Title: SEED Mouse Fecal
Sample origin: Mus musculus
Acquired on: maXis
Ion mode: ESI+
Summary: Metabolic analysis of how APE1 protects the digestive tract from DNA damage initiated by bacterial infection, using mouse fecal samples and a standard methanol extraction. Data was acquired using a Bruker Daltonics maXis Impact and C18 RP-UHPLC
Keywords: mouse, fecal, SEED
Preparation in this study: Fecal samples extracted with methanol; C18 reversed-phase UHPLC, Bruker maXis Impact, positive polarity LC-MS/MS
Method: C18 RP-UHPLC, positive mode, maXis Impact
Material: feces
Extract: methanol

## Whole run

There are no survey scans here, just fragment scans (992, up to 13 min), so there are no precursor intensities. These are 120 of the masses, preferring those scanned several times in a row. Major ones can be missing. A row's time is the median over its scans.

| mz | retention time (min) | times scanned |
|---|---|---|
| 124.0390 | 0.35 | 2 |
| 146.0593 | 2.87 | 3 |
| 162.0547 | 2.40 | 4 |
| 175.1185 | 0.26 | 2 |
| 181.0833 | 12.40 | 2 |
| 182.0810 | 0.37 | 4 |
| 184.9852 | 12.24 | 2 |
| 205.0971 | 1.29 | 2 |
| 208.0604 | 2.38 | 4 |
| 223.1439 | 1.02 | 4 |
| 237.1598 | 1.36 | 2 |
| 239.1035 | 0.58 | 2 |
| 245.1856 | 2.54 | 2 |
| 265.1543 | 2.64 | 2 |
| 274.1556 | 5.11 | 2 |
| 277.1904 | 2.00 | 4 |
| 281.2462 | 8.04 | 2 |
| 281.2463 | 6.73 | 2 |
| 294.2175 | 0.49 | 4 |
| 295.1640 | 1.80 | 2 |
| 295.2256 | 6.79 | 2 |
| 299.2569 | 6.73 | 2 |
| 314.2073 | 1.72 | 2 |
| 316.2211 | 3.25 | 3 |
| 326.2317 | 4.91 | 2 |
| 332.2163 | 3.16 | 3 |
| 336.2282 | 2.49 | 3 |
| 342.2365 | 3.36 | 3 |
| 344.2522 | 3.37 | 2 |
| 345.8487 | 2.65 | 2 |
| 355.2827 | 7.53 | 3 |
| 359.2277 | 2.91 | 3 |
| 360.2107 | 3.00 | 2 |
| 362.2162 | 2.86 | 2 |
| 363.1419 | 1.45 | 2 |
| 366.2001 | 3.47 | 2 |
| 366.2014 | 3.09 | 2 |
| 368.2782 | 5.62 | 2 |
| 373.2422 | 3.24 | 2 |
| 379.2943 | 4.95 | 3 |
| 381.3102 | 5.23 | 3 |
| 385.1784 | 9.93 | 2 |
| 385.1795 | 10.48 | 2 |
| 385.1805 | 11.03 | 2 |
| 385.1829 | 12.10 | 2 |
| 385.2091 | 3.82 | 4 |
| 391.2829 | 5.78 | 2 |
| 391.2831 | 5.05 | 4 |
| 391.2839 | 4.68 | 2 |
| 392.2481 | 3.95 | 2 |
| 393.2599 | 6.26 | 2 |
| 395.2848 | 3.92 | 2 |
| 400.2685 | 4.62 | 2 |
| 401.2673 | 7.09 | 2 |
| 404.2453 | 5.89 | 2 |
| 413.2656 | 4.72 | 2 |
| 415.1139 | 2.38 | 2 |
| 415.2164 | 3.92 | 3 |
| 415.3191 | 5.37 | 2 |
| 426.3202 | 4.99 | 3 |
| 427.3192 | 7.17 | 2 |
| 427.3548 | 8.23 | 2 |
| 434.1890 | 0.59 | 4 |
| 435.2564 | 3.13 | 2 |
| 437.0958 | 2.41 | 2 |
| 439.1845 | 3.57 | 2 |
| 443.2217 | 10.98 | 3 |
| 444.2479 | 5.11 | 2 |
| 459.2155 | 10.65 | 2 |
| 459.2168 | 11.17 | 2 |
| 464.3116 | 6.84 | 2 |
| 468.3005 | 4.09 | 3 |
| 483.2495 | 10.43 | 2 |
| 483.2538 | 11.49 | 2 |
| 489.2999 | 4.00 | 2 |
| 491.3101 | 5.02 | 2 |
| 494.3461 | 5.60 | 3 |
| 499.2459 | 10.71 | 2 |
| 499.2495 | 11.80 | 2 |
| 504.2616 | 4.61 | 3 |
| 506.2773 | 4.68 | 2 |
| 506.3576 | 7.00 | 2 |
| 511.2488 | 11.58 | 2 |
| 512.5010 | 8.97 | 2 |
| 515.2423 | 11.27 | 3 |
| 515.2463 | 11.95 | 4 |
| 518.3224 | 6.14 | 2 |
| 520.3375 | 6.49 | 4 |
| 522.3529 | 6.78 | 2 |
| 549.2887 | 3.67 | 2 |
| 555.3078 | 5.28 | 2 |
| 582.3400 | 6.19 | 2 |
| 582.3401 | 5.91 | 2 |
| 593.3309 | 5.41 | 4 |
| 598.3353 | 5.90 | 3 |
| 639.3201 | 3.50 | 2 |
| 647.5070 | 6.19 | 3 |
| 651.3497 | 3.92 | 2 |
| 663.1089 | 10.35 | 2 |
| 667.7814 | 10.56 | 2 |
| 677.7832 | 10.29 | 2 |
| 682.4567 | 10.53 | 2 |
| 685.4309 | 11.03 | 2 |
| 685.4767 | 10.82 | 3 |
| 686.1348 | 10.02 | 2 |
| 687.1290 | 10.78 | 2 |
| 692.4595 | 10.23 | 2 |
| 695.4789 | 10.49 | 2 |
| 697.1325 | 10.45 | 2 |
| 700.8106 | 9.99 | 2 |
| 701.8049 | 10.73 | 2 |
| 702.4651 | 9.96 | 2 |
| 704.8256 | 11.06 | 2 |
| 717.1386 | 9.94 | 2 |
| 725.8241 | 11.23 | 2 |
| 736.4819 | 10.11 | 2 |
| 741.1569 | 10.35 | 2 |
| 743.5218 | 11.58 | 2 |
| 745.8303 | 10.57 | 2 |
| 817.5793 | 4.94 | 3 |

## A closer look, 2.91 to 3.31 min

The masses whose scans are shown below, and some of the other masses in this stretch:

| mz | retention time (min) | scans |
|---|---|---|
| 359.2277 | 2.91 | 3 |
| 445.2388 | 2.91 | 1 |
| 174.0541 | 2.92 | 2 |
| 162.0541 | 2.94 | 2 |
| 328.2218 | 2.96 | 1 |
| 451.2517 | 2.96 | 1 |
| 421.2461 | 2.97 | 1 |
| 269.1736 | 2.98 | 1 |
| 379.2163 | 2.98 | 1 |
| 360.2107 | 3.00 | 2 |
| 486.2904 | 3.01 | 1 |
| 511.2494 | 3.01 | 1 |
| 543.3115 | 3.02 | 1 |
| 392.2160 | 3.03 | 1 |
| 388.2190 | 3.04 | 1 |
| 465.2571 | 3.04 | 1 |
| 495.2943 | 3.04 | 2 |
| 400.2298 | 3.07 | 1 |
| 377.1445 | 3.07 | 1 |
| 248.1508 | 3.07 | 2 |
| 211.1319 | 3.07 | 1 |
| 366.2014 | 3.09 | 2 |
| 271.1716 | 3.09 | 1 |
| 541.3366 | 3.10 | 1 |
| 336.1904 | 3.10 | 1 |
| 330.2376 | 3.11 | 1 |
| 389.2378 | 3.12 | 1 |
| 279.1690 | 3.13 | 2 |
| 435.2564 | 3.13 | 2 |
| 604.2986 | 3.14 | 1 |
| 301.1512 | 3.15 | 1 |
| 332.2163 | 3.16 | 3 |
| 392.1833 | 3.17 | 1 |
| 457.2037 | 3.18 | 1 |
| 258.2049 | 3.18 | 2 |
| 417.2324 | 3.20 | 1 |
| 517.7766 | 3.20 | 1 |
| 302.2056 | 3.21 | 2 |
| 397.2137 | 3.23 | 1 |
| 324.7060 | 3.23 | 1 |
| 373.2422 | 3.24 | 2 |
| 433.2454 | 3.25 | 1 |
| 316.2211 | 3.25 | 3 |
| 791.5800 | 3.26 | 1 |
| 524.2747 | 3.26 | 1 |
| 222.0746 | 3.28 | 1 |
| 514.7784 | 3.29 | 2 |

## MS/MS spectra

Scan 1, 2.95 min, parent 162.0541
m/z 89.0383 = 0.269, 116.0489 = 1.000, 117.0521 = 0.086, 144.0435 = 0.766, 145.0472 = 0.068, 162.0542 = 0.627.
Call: Ion formula C9H8NO2+; adduct and structure open. (p = 1.00).
Peak assignments:
- 89.0383 = C7H5+
- 116.0489 = C8H6N+
- 144.0435 = C9H6NO+
- 162.0542 = C9H8NO2+ (precursor)

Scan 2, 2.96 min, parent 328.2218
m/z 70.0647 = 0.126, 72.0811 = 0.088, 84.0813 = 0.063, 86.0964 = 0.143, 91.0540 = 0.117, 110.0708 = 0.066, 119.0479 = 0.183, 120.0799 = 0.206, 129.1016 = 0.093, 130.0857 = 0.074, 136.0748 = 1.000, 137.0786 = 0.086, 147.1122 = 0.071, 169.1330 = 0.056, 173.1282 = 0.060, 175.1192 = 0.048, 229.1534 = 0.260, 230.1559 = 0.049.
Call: C16H30N3O4+; most likely C16H29N3O4 as [M+H]+. No structure assigned. (p = 0.96).
Candidates for C16H29N3O4 [M+H]+, with the chance of each:
- Diprotin B, CC(C)CC(NC(=O)C1CCCN1C(=O)C(N)C(C)C)C(=O)O 31%
- CCC(C)C(NC(=O)C1CCCN1C(=O)C(N)C(C)C)C(=O)O 10%
- none of these 59%
Peak assignments:
- 70.0647 = C4H8N+
- 72.0811 = C4H10N+
- 84.0813 = C5H10N+
- 86.0964 = C5H12N+
- 91.0540 = C7H7+
- 110.0708 = C5H8N3+
- 119.0479 = C8H7O+
- 120.0799 = C8H10N+
- 129.1016 = C6H13N2O+
- 130.0857 = C6H12NO2+
- 136.0748 = C8H10NO+
- 147.1122 = C6H15N2O2+
- 169.1330 = C9H17N2O+
- 173.1282 = C8H17N2O2+
- 229.1534 = C11H21N2O3+

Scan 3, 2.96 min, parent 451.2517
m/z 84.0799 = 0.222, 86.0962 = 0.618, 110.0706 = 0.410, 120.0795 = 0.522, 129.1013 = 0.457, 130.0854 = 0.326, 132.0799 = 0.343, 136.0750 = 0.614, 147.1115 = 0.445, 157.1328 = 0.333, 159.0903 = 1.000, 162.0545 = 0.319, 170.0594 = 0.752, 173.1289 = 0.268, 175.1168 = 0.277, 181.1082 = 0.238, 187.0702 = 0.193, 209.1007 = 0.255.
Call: Fragments with one fitting formula: 159.0903 C10H11N2+, 157.1328 C8H17N2O+, 147.1115 C6H15N2O2+, 136.0750 C8H10NO+, 132.0799 C9H10N+, 120.0795 C8H10N+, 110.0706 C5H8N3+, 86.0962 C5H12N+, 84.0799 C5H10N+. Possible markers: 159.0903 (tryptophan immonium), 136.0750 (tyrosine immonium), 120.0795 (phenylalanine immonium). No confident formula. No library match.

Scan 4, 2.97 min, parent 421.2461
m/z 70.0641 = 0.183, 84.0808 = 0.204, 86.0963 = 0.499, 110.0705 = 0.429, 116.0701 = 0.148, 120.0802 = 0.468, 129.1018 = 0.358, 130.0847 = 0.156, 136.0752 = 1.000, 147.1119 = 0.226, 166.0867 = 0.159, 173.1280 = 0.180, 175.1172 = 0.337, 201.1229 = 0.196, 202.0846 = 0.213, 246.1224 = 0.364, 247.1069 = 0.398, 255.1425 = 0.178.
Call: Fragments with one fitting formula: 147.1119 C6H15N2O2+, 136.0752 C8H10NO+, 129.1018 C6H13N2O+, 120.0802 C8H10N+, 116.0701 C5H10NO2+, 110.0705 C5H8N3+, 86.0963 C5H12N+, 84.0808 C5H10N+, 70.0641 C4H8N+. Possible markers: 136.0752 (tyrosine immonium), 120.0802 (phenylalanine immonium), 110.0705 (histidine immonium). No confident formula. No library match.

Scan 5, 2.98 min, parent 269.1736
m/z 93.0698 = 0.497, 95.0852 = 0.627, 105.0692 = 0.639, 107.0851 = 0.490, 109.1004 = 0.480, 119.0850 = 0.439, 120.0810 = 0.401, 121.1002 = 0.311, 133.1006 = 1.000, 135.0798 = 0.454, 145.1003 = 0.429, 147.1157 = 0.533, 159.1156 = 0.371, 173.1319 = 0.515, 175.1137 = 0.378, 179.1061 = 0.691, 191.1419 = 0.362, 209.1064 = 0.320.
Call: Level 3: related to the [M+H]+ ion of artemisinin, CC1CCC2C(C)C(=O)OC3OC4(C)CCC1C32OO4, with +H2 -O (-13.9793 Da). Ion C15H25O4+, neutral C15H24O4. The scaffold is a hypothesis.
Peak assignments:
- 93.0698 = C7H9+
- 95.0852 = C7H11+
- 105.0692 = C8H9+
- 107.0851 = C8H11+
- 109.1004 = C8H13+
- 119.0850 = C9H11+
- 121.1002 = C9H13+
- 133.1006 = C10H13+
- 135.0798 = C9H11O+
- 145.1003 = C11H13+
- 147.1157 = C11H15+
- 159.1156 = C12H15+
- 173.1319 = C13H17+
- 179.1061 = C11H15O2+
- 191.1419 = C13H19O+

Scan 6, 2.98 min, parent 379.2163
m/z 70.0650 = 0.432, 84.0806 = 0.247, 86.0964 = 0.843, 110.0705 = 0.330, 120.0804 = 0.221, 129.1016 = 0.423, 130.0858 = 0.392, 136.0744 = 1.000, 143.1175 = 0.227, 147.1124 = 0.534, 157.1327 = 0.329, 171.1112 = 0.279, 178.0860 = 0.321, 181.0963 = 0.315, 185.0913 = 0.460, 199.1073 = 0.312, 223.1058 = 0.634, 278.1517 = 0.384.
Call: Fragments with one fitting formula: 157.1327 C8H17N2O+, 147.1124 C6H15N2O2+, 143.1175 C7H15N2O+, 130.0858 C6H12NO2+, 129.1016 C6H13N2O+, 120.0804 C8H10N+, 110.0705 C5H8N3+, 86.0964 C5H12N+, 84.0806 C5H10N+, 70.0650 C4H8N+. Possible markers: 120.0804 (phenylalanine immonium), 110.0705 (histidine immonium), 86.0964 (leucine or isoleucine immonium). No confident formula. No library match.

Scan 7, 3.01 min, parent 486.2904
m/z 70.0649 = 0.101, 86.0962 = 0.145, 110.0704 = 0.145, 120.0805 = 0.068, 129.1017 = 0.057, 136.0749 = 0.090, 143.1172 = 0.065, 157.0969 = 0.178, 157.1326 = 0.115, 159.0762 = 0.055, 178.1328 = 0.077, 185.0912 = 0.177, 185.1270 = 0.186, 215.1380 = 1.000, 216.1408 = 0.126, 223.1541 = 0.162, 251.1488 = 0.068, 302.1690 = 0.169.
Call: C22H40N5O7+; most likely C22H39N5O7 as [M+H]+. No structure assigned. (p = 0.94). Class: Polypeptides.
Candidates for C22H39N5O7 [M+H]+, with the chance of each:
- CC(C)CC(N)C(=O)NC(C)C(=O)NC(CO)C(=O)N1CCCC1C(=O)NC(C(=O)O)C(C)C (in silico) 9%
- CC(C)CC(NC(=O)C(C)N)C(=O)NC(CO)C(=O)N1CCCC1C(=O)NC(C(=O)O)C(C)C (in silico) 3%
- none of these 88%
Peak assignments:
- 70.0649 = C4H8N+
- 86.0962 = C5H12N+
- 110.0704 = C5H8N3+
- 120.0805 = C8H10N+
- 129.1017 = C6H13N2O+
- 136.0749 = C8H10NO+
- 143.1172 = C7H15N2O+
- 157.0969 = C7H13N2O2+
- 157.1326 = C8H17N2O+
- 159.0762 = C6H11N2O3+
- 178.1328 = C10H16N3+
- 185.0912 = C8H13N2O3+
- 185.1270 = C9H17N2O2+
- 215.1380 = C10H19N2O3+
- 223.1541 = C11H19N4O+
- 302.1690 = C13H24N3O5+

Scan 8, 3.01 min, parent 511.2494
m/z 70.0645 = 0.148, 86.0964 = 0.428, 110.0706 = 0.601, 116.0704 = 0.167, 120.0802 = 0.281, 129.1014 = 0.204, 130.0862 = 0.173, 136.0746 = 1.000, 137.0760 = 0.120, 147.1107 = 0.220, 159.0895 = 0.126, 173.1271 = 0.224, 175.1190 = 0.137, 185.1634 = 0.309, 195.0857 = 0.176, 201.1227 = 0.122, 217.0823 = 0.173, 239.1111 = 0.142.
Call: Fragments with one fitting formula: 130.0862 C6H12NO2+, 120.0802 C8H10N+, 116.0704 C5H10NO2+, 110.0706 C5H8N3+, 86.0964 C5H12N+, 70.0645 C4H8N+. Possible markers: 120.0802 (phenylalanine immonium), 110.0706 (histidine immonium), 86.0964 (leucine or isoleucine immonium). Formula candidates: C22H35N6O8+ 0.10. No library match.

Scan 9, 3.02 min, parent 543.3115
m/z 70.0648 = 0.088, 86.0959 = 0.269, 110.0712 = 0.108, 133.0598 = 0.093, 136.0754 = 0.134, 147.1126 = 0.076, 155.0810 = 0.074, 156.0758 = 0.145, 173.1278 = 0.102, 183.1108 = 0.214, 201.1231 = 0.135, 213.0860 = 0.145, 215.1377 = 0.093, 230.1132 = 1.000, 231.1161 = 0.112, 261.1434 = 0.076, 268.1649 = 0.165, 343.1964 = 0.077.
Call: C24H43N6O8+; most likely C24H42N6O8 as [M+H]+. No structure assigned. (p = 0.95).
Peak assignments:
- 70.0648 = C4H8N+
- 86.0959 = C5H12N+
- 110.0712 = C5H8N3+
- 133.0598 = C4H9N2O3+
- 136.0754 = C8H10NO+
- 147.1126 = C6H15N2O2+
- 155.0810 = C7H11N2O2+
- 156.0758 = C6H10N3O2+
- 173.1278 = C8H17N2O2+
- 183.1108 = C7H13N5O+•
- 201.1231 = C9H17N2O3+
- 213.0860 = C9H13N2O4+
- 215.1377 = C10H19N2O3+
- 230.1132 = C9H16N3O4+
- 268.1649 = C13H22N3O3+
- 343.1964 = C15H27N4O5+

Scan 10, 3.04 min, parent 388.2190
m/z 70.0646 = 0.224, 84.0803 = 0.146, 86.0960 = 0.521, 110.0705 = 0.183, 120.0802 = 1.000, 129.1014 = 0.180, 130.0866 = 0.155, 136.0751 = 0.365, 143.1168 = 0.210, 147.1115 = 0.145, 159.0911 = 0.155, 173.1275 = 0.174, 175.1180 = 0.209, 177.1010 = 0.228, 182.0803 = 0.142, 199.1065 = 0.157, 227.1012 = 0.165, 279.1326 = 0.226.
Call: Fragments with one fitting formula: 173.1275 C8H17N2O2+, 159.0911 C10H11N2+, 147.1115 C6H15N2O2+, 136.0751 C8H10NO+, 129.1014 C6H13N2O+, 120.0802 C8H10N+, 110.0705 C5H8N3+, 86.0960 C5H12N+, 84.0803 C5H10N+, 70.0646 C4H8N+. Possible markers: 159.0911 (tryptophan immonium), 136.0751 (tyrosine immonium), 120.0802 (phenylalanine immonium). No confident formula. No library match.

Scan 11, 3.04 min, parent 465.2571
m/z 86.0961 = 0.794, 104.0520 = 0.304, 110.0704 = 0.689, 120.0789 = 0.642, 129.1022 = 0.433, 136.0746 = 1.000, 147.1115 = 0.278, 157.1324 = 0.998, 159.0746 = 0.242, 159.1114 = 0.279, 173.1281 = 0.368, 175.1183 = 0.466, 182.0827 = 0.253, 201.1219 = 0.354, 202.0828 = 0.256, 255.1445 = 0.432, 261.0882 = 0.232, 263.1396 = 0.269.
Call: Fragments with one fitting formula: 147.1115 C6H15N2O2+, 129.1022 C6H13N2O+, 110.0704 C5H8N3+, 86.0961 C5H12N+. Possible markers: 110.0704 (histidine immonium), 86.0961 (leucine or isoleucine immonium). No confident formula. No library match.

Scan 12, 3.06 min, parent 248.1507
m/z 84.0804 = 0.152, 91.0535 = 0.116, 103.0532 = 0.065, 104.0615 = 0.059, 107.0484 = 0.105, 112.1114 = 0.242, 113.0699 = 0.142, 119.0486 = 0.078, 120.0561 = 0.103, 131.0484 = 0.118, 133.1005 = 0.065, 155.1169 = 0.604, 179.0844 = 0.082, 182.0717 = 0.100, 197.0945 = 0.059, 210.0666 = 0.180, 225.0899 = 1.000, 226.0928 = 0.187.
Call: Fragments with one fitting formula: 113.0699 C5H9N2O+, 112.1114 C7H14N+, 84.0804 C5H10N+. Possible markers: 84.0804 (lysine or pipecolate immonium). No confident formula. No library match.

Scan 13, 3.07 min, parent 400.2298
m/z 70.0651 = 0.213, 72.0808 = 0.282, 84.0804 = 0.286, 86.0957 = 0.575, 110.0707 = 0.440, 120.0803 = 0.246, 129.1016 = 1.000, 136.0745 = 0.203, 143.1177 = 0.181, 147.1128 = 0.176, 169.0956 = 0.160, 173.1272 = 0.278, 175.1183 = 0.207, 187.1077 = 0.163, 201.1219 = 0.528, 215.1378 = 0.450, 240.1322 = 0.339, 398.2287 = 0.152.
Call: Fragments with one fitting formula: 143.1177 C7H15N2O+, 129.1016 C6H13N2O+, 120.0803 C8H10N+, 110.0707 C5H8N3+, 86.0957 C5H12N+, 84.0804 C5H10N+, 72.0808 C4H10N+, 70.0651 C4H8N+. Possible markers: 120.0803 (phenylalanine immonium), 110.0707 (histidine immonium), 86.0957 (leucine or isoleucine immonium). No confident formula. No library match.

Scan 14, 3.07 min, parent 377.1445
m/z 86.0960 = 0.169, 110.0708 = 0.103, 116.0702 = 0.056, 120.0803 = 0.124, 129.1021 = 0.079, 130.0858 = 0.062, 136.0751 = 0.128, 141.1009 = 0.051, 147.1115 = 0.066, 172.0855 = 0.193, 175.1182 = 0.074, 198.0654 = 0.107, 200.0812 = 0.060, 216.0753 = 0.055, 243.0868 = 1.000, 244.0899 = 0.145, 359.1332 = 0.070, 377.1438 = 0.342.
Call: [M+H]+ of C17H20N4O6, probably Riboflavin, Cc1cc2nc3c(=O)[nH]c(=O)nc-3n(CC(O)C(O)C(O)CO)c2cc1C. (p = 0.73). Class: Pteridines and derivatives. A better scan would help confirm this.
Candidates for C17H20N4O6 [M+H]+, with the chance of each:
- Riboflavin, Cc1cc2nc3c(=O)[nH]c(=O)nc-3n(CC(O)C(O)C(O)CO)c2cc1C 73%
- Cc1cc2nc(-c3nnco3)c(=O)n(CC(O)C(O)C(O)CO)c2cc1C 6%
- Cc1cc2nc3[nH]c(=O)n(CC(O)C(O)C(O)CO)c(=O)c3nc2cc1C 4%
- Cc1cccc2c1nc1c(=O)n(C)c(=O)nc-1n2CC(O)C(O)C(O)CO 3%
- none of these 14%
Peak assignments:
- 86.0960 = C5H12N+
- 110.0708 = C5H8N3+
- 116.0702 = C5H10NO2+
- 120.0803 = C8H10N+
- 129.1021 = C6H13N2O+
- 130.0858 = C6H12NO2+
- 136.0751 = C8H10NO+
- 141.1009 = C7H13N2O+
- 147.1115 = C6H15N2O2+
- 172.0855 = C10H10N3+
- 175.1182 = C6H15N4O2+
- 198.0654 = C11H8N3O+
- 200.0812 = C11H10N3O+
- 216.0753 = C11H10N3O2+
- 243.0868 = C12H11N4O2+ (piece *n1c2nc(=O)[nH]c(=O)c-2nc2cc(C)c(C)cc21)
- 359.1332 = C17H19N4O5+
- 377.1438 = C17H21N4O6+ (precursor)

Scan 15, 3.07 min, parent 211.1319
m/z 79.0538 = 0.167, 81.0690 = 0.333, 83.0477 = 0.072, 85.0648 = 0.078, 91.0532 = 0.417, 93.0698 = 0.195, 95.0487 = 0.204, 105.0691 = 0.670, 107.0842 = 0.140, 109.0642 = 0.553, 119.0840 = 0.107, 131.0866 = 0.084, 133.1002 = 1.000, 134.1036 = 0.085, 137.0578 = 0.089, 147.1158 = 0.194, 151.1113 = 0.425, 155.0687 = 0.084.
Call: Putatively Jasmonic acid (C12H18O3, [M+H]+): CCC=CCC1C(=O)CCC1CC(=O)O. (Lipids and lipid-like molecules / Fatty Acyls).
Peak assignments:
- 79.0538 = C6H7+
- 81.0690 = C6H9+
- 83.0477 = C5H7O+
- 85.0648 = C5H9O+
- 91.0532 = C7H7+
- 93.0698 = C7H9+
- 95.0487 = C6H7O+
- 105.0691 = C8H9+
- 107.0842 = C8H11+
- 109.0642 = C7H9O+
- 119.0840 = C9H11+
- 133.1002 = C10H13+
- 147.1158 = C11H15+
- 151.1113 = C10H15O+ (piece *C1CCC(=O)C1CC=CCC)
- 155.0687 = C8H11O3+ (piece *CC1C(=O)CCC1CC(=O)O)

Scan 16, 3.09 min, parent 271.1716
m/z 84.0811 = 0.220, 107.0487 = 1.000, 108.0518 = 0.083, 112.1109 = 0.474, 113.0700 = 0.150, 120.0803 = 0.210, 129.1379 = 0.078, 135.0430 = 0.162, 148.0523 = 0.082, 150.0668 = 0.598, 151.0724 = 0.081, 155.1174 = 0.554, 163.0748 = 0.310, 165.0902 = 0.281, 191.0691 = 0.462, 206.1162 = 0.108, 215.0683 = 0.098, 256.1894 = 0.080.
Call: Fragments with one fitting formula: 129.1379 C7H17N2+, 112.1109 C7H14N+. No confident formula. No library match.

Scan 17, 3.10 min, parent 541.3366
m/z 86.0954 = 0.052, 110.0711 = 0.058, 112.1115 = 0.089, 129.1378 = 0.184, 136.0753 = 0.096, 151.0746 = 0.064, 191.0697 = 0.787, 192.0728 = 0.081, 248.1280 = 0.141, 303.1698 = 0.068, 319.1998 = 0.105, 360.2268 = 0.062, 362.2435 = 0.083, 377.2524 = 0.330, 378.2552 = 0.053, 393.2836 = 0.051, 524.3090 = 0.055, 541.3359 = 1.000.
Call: C30H45N4O5+; most likely C30H44N4O5 as [M+H]+. No structure assigned. (p = 0.86).
Peak assignments:
- 86.0954 = C5H12N+
- 110.0711 = C5H8N3+
- 112.1115 = C7H14N+
- 129.1378 = C7H17N2+
- 136.0753 = C8H10NO+
- 151.0746 = C9H11O2+
- 191.0697 = C11H11O3+
- 248.1280 = C14H18NO3+
- 303.1698 = C17H23N2O3+
- 319.1998 = C18H27N2O3+
- 360.2268 = C20H30N3O3+
- 377.2524 = C20H33N4O3+
- 393.2836 = C21H37N4O3+
- 524.3090 = C30H42N3O5+
- 541.3359 = C30H45N4O5+ (precursor)

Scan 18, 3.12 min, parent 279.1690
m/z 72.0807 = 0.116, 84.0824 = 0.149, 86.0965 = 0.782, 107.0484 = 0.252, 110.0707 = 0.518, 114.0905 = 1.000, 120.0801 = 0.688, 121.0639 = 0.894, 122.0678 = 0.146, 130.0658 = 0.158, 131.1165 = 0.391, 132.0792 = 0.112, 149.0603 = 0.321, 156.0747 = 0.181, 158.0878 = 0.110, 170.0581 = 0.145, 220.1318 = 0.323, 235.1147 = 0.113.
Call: C15H23N2O3+; most likely C15H22N2O3 as [M+H]+. No structure assigned. (p = 0.93).
Candidates for C15H22N2O3 [M+H]+, with the chance of each:
- CC(=O)NCCCCNC(=O)CCc1ccccc1O (in silico) 14%
- CC(=O)NCCCCNC(=O)CCc1ccc(O)cc1 (in silico) 5%
- none of these 81%
Peak assignments:
- 72.0807 = C4H10N+
- 86.0965 = C5H12N+
- 107.0484 = C7H7O+
- 114.0905 = C6H12NO+
- 120.0801 = C8H10N+
- 121.0639 = C8H9O+
- 131.1165 = C6H15N2O+
- 132.0792 = C9H10N+
- 220.1318 = C13H18NO2+

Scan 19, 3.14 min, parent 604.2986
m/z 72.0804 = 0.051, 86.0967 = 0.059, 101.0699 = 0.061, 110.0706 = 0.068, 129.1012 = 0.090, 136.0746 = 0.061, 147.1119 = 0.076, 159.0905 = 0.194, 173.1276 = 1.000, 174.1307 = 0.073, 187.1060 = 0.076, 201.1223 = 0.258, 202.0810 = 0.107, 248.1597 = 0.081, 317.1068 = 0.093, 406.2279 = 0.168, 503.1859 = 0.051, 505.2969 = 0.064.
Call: Fragments with one fitting formula: 173.1276 C8H17N2O2+, 159.0905 C10H11N2+, 147.1119 C6H15N2O2+, 110.0706 C5H8N3+, 101.0699 C4H9N2O+, 86.0967 C5H12N+, 72.0804 C4H10N+. Possible markers: 159.0905 (tryptophan immonium). No confident formula. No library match.

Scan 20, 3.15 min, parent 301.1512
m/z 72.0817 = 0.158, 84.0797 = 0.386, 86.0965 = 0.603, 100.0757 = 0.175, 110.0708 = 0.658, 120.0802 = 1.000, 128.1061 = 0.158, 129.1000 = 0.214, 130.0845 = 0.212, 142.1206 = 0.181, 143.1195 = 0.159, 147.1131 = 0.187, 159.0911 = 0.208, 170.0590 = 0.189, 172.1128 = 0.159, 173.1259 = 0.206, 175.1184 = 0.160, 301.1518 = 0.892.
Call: Comes out with scan 18, and the two masses fit one molecule, C15H22N2O3, as [M+H]+ there and [M+Na]+ here. [M+Na]+ of C15H22N2O3; a weak lead is H-Leu-Phe-OH, CC(C)CC(N)C(=O)NC(Cc1ccccc1)C(=O)O or something close to it. (p = 0.66). Class: Carboxylic acids and derivatives.
Candidates for C15H22N2O3 [M+Na]+, with the chance of each:
- H-Leu-Phe-OH, CC(C)CC(N)C(=O)NC(Cc1ccccc1)C(=O)O 47%
- H-Ile-Phe, CCC(C)C(N)C(=O)NC(Cc1ccccc1)C(=O)O 7%
- H-Phe-Leu-OH, CC(C)CC(NC(=O)C(N)Cc1ccccc1)C(=O)O 3%
- none of these 43%
Peak assignments:
- 84.0797 = C5H10N+
- 86.0965 = C5H12N+
- 100.0757 = C5H10NO+
- 120.0802 = C8H10N+
- 128.1061 = C7H14NO+
- 159.0911 = C10H11N2+
- 301.1518 = C15H22N2NaO3+ (precursor)

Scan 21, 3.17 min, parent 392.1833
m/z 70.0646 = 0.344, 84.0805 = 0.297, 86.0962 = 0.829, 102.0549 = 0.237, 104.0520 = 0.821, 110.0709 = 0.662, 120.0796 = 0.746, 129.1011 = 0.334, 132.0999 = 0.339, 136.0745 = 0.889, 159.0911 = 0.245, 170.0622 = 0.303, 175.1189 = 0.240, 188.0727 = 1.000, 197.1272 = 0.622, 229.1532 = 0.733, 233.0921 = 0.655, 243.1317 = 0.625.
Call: C16H30N3O6S+; most likely C16H29N3O6S as [M+H]+. No structure assigned. (p = 0.89).
Peak assignments:
- 70.0646 = C4H8N+
- 84.0805 = C5H10N+
- 86.0962 = C5H12N+
- 102.0549 = C4H8NO2+
- 104.0520 = C4H10NS+
- 110.0709 = C5H8N3+
- 120.0796 = C8H10N+
- 129.1011 = C6H13N2O+
- 136.0745 = C8H10NO+
- 159.0911 = C10H11N2+
- 170.0622 = C8H12NOS+
- 188.0727 = C8H14NO2S+
- 197.1272 = C10H17N2O2+
- 229.1532 = C11H21N2O3+
- 243.1317 = C11H19N2O4+

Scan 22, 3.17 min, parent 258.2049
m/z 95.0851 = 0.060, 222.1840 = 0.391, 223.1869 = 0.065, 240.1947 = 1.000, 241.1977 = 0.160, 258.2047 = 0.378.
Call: C14H28NO3+; most likely C14H27NO3 as [M+H]+. No structure assigned. (p = 0.95).
Candidates for C14H27NO3 [M+H]+, with the chance of each:
- CC1NC(CCCCCCCC(=O)O)CCC1O 21%
- none of these 79%
Peak assignments:
- 95.0851 = C7H11+
- 222.1840 = C14H24NO+
- 240.1947 = C14H26NO2+
- 258.2047 = C14H28NO3+ (precursor)

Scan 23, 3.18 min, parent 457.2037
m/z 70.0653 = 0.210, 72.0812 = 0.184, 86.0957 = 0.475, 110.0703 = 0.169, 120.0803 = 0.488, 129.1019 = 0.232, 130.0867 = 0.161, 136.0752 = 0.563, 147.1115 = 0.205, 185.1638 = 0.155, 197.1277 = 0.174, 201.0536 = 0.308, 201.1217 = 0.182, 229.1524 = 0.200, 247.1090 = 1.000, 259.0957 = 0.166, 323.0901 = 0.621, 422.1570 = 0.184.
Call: Fragments with one fitting formula: 147.1115 C6H15N2O2+, 136.0752 C8H10NO+, 129.1019 C6H13N2O+, 120.0803 C8H10N+, 110.0703 C5H8N3+, 86.0957 C5H12N+, 72.0812 C4H10N+, 70.0653 C4H8N+. Possible markers: 136.0752 (tyrosine immonium), 120.0803 (phenylalanine immonium), 110.0703 (histidine immonium). No confident formula. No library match.

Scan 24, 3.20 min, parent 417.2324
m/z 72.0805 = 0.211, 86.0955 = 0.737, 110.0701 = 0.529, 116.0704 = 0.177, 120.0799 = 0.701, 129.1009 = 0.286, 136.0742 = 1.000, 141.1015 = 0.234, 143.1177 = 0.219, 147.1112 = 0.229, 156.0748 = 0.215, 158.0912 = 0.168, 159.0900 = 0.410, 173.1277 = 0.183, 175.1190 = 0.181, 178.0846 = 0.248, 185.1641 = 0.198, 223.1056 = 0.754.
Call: Fragments with one fitting formula: 173.1277 C8H17N2O2+, 158.0912 C6H12N3O2+, 143.1177 C7H15N2O+, 141.1015 C7H13N2O+, 120.0799 C8H10N+, 116.0704 C5H10NO2+, 110.0701 C5H8N3+, 86.0955 C5H12N+, 72.0805 C4H10N+. Possible markers: 120.0799 (phenylalanine immonium), 110.0701 (histidine immonium), 86.0955 (leucine or isoleucine immonium). No confident formula. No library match.

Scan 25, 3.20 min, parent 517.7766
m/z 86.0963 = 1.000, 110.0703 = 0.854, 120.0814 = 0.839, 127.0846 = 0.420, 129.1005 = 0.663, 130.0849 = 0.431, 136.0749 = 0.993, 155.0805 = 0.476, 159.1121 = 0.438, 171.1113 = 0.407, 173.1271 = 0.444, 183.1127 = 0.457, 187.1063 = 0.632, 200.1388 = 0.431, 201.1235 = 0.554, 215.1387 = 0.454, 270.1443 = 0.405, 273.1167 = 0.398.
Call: Fragments with one fitting formula: 159.1121 C7H15N2O2+, 136.0749 C8H10NO+, 110.0703 C5H8N3+, 86.0963 C5H12N+. Possible markers: 136.0749 (tyrosine immonium), 110.0703 (histidine immonium), 86.0963 (leucine or isoleucine immonium). No confident formula. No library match.

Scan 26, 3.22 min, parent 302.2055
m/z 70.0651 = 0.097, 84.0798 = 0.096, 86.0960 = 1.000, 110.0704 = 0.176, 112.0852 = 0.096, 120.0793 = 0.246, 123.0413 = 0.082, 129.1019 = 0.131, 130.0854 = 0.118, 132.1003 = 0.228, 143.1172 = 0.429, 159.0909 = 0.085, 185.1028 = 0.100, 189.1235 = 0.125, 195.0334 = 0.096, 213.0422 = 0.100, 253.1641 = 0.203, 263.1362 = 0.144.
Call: C14H28N3O4+; most likely C14H27N3O4 as [M+H]+. No structure assigned. (p = 0.92).
Peak assignments:
- 70.0651 = C4H8N+
- 84.0798 = C5H10N+
- 86.0960 = C5H12N+
- 110.0704 = C5H8N3+
- 120.0793 = C8H10N+
- 129.1019 = C6H13N2O+
- 130.0854 = C6H12NO2+
- 132.1003 = C6H14NO2+
- 143.1172 = C7H15N2O+
- 159.0909 = C10H11N2+

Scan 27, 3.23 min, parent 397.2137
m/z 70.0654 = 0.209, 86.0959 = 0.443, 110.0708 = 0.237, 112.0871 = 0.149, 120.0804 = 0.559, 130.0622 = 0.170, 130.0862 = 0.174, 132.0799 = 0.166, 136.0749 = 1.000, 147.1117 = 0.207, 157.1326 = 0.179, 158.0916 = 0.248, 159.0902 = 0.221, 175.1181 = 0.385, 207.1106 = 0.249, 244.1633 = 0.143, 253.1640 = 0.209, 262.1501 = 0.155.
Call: Fragments with one fitting formula: 159.0902 C10H11N2+, 158.0916 C6H12N3O2+, 157.1326 C8H17N2O+, 147.1117 C6H15N2O2+, 136.0749 C8H10NO+, 132.0799 C9H10N+, 130.0862 C6H12NO2+, 120.0804 C8H10N+, 110.0708 C5H8N3+, 86.0959 C5H12N+, 70.0654 C4H8N+. Possible markers: 159.0902 (tryptophan immonium), 136.0749 (tyrosine immonium), 120.0804 (phenylalanine immonium). No confident formula. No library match.

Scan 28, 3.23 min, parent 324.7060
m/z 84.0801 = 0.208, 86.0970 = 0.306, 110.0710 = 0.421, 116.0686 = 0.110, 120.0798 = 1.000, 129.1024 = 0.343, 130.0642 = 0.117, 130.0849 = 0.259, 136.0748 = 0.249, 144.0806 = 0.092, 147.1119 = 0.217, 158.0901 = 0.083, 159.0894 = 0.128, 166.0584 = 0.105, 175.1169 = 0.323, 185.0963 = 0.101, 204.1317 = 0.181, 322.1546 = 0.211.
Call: Fragments with one fitting formula: 120.0798 C8H10N+, 84.0801 C5H10N+. Possible markers: 120.0798 (phenylalanine immonium), 84.0801 (lysine or pipecolate immonium). No confident formula. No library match.

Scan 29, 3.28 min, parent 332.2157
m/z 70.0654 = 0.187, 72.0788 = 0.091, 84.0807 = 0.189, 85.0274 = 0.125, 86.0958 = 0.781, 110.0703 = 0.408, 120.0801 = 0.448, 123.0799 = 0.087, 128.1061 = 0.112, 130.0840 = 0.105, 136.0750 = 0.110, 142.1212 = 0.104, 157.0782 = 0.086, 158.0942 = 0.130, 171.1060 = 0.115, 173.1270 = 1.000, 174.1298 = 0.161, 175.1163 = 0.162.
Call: C15H30N3O5+; most likely C15H29N3O5 as [M+H]+. No structure assigned. (p = 0.92). Class: Carboxylic acids and derivatives.
Candidates for C15H29N3O5 [M+H]+, with the chance of each:
- Ser-Leu-Leu, CC(C)CC(NC(=O)C(CC(C)C)NC(=O)C(N)CO)C(=O)O 8%
- Ser-Leu-Ile, CCC(C)C(NC(=O)C(CC(C)C)NC(=O)C(N)CO)C(=O)O 5%
- Ser-Ile-Ile, CCC(C)C(NC(=O)C(NC(=O)C(N)CO)C(C)CC)C(=O)O 5%
- Ser-Ile-Leu, CCC(C)C(NC(=O)C(N)CO)C(=O)NC(CC(C)C)C(=O)O 4%
- none of these 78%
Peak assignments:
- 70.0654 = C4H8N+
- 84.0807 = C5H10N+
- 85.0274 = C4H5O2+
- 86.0958 = C5H12N+
- 110.0703 = C5H8N3+
- 120.0801 = C8H10N+
- 123.0799 = C8H11O+
- 128.1061 = C7H14NO+
- 136.0750 = C8H10NO+
- 142.1212 = C8H16NO+
- 173.1270 = C8H17N2O2+

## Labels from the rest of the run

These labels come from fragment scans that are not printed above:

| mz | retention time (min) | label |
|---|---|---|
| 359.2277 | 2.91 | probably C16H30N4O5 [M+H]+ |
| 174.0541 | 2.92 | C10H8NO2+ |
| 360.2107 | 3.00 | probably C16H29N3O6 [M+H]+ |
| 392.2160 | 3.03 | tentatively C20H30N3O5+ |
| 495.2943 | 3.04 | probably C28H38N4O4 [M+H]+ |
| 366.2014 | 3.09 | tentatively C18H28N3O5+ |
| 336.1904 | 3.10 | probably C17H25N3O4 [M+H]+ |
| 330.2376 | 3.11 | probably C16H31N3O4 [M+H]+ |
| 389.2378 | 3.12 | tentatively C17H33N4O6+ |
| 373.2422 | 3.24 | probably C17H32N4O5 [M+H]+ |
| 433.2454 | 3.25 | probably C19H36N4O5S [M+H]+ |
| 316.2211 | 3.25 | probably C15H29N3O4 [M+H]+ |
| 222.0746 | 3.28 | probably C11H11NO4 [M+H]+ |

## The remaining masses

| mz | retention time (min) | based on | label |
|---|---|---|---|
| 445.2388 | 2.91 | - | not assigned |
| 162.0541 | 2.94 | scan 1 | C9H8NO2+ |
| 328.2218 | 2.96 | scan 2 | probably C16H29N3O4 [M+H]+ |
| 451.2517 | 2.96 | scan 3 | not assigned |
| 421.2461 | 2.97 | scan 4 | not assigned |
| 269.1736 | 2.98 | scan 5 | probably C15H24O4 [M+H]+ |
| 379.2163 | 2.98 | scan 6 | not assigned |
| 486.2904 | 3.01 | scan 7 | probably C22H39N5O7 [M+H]+ |
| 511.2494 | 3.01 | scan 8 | not assigned |
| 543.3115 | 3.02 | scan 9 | probably C24H42N6O8 [M+H]+ |
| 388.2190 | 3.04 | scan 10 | not assigned |
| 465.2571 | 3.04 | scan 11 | not assigned |
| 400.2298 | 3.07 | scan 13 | not assigned |
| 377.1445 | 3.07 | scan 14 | likely Riboflavin, C17H20N4O6 [M+H]+ |
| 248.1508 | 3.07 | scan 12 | not assigned |
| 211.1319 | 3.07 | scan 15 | putatively Jasmonic acid, C12H18O3 [M+H]+ |
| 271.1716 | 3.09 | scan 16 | not assigned |
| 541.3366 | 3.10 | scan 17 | probably C30H44N4O5 [M+H]+ |
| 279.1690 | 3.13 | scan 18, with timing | probably [M+H]+ of the molecule that gives 301.1512 (tentatively H-Leu-Phe-OH or an isomer) |
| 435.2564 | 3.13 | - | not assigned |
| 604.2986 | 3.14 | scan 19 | not assigned |
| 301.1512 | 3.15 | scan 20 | tentatively H-Leu-Phe-OH or an isomer, C15H22N2O3 [M+Na]+ |
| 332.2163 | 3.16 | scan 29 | probably C15H29N3O5 [M+H]+ |
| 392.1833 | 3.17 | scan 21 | probably C16H29N3O6S [M+H]+ |
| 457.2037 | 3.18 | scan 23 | not assigned |
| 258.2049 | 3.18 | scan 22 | probably C14H27NO3 [M+H]+ |
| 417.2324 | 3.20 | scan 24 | not assigned |
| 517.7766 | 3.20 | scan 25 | not assigned |
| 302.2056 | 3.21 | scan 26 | probably C14H27N3O4 [M+H]+ |
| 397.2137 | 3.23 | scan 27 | not assigned |
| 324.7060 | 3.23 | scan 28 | not assigned |
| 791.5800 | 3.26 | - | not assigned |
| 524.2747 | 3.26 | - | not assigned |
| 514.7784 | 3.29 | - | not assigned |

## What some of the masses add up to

- At 3.15 min, 2 masses probably come from one molecule, tentatively H-Leu-Phe-OH or an isomer (C15H22N2O3): 301.1512 [M+Na]+ and 279.1690 [M+H]+.